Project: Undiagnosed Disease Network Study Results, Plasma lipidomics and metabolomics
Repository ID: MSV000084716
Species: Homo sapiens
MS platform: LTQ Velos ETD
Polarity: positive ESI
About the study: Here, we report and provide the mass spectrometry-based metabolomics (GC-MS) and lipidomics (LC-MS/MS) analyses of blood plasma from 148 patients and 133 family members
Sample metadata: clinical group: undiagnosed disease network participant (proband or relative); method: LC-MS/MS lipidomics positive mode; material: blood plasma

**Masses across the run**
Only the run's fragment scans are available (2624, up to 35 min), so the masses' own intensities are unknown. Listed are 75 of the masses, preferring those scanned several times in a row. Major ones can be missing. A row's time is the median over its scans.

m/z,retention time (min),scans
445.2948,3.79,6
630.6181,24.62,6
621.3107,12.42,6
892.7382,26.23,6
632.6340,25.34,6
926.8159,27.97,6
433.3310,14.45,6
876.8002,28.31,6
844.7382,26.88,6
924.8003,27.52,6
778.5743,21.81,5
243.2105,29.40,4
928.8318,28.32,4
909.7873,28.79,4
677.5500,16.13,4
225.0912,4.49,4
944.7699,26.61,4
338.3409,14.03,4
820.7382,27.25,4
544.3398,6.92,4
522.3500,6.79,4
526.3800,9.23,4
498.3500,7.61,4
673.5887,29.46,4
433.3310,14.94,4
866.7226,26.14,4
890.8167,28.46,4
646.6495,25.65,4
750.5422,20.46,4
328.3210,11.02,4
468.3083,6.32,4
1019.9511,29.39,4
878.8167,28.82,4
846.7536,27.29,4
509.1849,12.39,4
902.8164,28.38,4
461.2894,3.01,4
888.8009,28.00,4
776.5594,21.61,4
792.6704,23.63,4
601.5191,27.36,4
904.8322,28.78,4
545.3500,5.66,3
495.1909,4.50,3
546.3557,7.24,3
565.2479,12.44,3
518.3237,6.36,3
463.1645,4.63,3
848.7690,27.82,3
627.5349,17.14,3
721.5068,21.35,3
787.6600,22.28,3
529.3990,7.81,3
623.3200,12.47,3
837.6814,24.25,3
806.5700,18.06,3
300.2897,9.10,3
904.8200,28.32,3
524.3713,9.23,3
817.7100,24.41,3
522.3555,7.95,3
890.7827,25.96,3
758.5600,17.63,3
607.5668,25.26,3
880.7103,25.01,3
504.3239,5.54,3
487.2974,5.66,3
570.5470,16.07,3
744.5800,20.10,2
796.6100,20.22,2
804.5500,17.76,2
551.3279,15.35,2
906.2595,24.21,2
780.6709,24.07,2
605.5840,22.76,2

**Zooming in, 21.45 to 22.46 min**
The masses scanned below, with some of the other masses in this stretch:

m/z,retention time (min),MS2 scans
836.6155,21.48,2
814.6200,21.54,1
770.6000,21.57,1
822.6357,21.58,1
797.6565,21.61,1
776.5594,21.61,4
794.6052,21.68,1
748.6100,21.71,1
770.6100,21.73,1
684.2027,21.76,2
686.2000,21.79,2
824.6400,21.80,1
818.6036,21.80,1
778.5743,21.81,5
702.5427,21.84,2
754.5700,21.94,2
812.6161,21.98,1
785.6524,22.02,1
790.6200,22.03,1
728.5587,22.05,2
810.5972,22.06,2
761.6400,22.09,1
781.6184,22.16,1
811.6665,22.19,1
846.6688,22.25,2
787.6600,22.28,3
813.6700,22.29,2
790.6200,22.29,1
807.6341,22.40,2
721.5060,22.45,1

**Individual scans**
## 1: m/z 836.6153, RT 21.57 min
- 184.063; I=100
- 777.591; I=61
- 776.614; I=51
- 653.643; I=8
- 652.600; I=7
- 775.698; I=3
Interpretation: Tentative composition C48H87NO8P+. A better scan would help confirm this.

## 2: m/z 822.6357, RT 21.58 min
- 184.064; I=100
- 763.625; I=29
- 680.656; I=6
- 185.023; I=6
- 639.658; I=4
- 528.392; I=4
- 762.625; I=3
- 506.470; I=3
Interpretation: Likely formula C48H88NO7P ([M+H]+, ion C48H89NO7P+). A better scan would help confirm this.
Annotated peaks:
763.625 = C46H86NO5P+•
680.656 = C43H86NO4+

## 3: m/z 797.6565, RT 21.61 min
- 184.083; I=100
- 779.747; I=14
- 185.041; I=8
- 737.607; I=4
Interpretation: Tentative composition C46H90N2O6P+. A better scan would help confirm this.

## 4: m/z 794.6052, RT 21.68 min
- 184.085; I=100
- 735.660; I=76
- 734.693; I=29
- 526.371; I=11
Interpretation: Tentative composition C46H85NO7P+. A better scan would help confirm this.

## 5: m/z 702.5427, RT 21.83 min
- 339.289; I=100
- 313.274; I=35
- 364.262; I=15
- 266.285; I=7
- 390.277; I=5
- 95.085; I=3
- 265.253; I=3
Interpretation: Composition C39H77NO7P+; not identified further. Likely class: Glycerophospholipids.
Annotated peaks:
390.277 = C20H41NO4P+
364.262 = C18H39NO4P+
339.289 = C21H39O3+
313.274 = C19H37O3+
266.285 = C18H36N+

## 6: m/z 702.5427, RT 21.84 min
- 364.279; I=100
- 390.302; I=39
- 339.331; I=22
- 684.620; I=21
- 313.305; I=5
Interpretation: Tentative composition C39H77NO7P+. A better scan would help confirm this.

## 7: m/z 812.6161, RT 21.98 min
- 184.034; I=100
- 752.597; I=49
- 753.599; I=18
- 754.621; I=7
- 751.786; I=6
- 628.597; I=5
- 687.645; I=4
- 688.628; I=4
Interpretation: Composition C46H87NO8P+; not identified further. A better scan would help confirm this.

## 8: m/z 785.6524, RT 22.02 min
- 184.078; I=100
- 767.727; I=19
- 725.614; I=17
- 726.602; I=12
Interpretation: Composition C45H90N2O6P+; not identified further. Much of the strong signal is not assigned to this ion.

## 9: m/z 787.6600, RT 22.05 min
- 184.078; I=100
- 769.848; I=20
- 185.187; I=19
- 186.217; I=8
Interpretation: Tentative composition C45H90N2O6P+. The selected precursor is its M+2 isotope peak.

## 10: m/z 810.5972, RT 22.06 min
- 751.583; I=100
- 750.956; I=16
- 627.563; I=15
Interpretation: Tentative composition C44H86NNaO8P+. A better scan would help confirm this.

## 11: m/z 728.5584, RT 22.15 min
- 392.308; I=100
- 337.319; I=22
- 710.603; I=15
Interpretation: Tentative composition C41H79NO7P+. A better scan would help confirm this.

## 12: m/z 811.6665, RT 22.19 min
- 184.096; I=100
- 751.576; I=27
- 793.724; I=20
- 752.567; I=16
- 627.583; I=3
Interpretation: Tentative composition C47H92N2O6P+. A better scan would help confirm this.

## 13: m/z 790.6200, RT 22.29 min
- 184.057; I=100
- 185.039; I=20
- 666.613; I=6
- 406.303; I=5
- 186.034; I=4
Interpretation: Tentative composition C44H87NO8P+. The selected precursor is its M+2 isotope peak.

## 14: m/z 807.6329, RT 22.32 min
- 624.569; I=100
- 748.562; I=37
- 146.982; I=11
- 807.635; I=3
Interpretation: Tentatively the lipid SM 40:2;O2 (C45H89N2O6P, [M+Na]+).
Annotated peaks:
807.635 = C45H89N2NaO6P+ (precursor)
748.562 = C42H80NNaO6P+ (C3H9N lost)
624.569 = C40H75NNaO2+
146.982 = C2H5NaO4P+

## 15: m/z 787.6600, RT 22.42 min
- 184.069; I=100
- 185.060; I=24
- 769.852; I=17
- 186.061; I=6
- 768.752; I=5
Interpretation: Tentative composition C45H90N2O6P+. The selected precursor is its M+2 isotope peak.

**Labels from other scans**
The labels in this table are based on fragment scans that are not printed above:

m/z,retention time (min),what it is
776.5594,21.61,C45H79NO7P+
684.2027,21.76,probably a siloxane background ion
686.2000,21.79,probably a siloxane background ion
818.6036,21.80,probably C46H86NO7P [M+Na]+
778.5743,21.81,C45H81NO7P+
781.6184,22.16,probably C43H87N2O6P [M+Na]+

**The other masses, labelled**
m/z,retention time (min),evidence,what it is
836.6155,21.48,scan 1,tentatively C48H87NO8P+
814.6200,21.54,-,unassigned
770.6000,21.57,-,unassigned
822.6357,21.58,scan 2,probably C48H88NO7P [M+H]+
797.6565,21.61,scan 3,tentatively C46H90N2O6P+
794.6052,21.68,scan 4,tentatively C46H85NO7P+
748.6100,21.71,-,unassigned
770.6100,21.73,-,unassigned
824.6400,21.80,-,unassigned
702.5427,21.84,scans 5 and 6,C39H77NO7P+
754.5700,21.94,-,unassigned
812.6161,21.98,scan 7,probably C46H87NO8P+
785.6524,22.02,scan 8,probably C45H90N2O6P+ (the spectrum may be mixed)
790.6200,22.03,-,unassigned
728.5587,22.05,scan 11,tentatively C41H79NO7P+
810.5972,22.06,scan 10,tentatively C44H86NNaO8P+
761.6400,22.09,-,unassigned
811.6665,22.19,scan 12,tentatively C47H92N2O6P+
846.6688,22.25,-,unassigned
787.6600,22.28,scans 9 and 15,perhaps an isotope peak of C45H90N2O6P+
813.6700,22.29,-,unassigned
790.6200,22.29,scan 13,perhaps an isotope peak of C44H87NO8P+
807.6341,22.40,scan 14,"tentatively SM 40:2;O2, C45H89N2O6P [M+Na]+"
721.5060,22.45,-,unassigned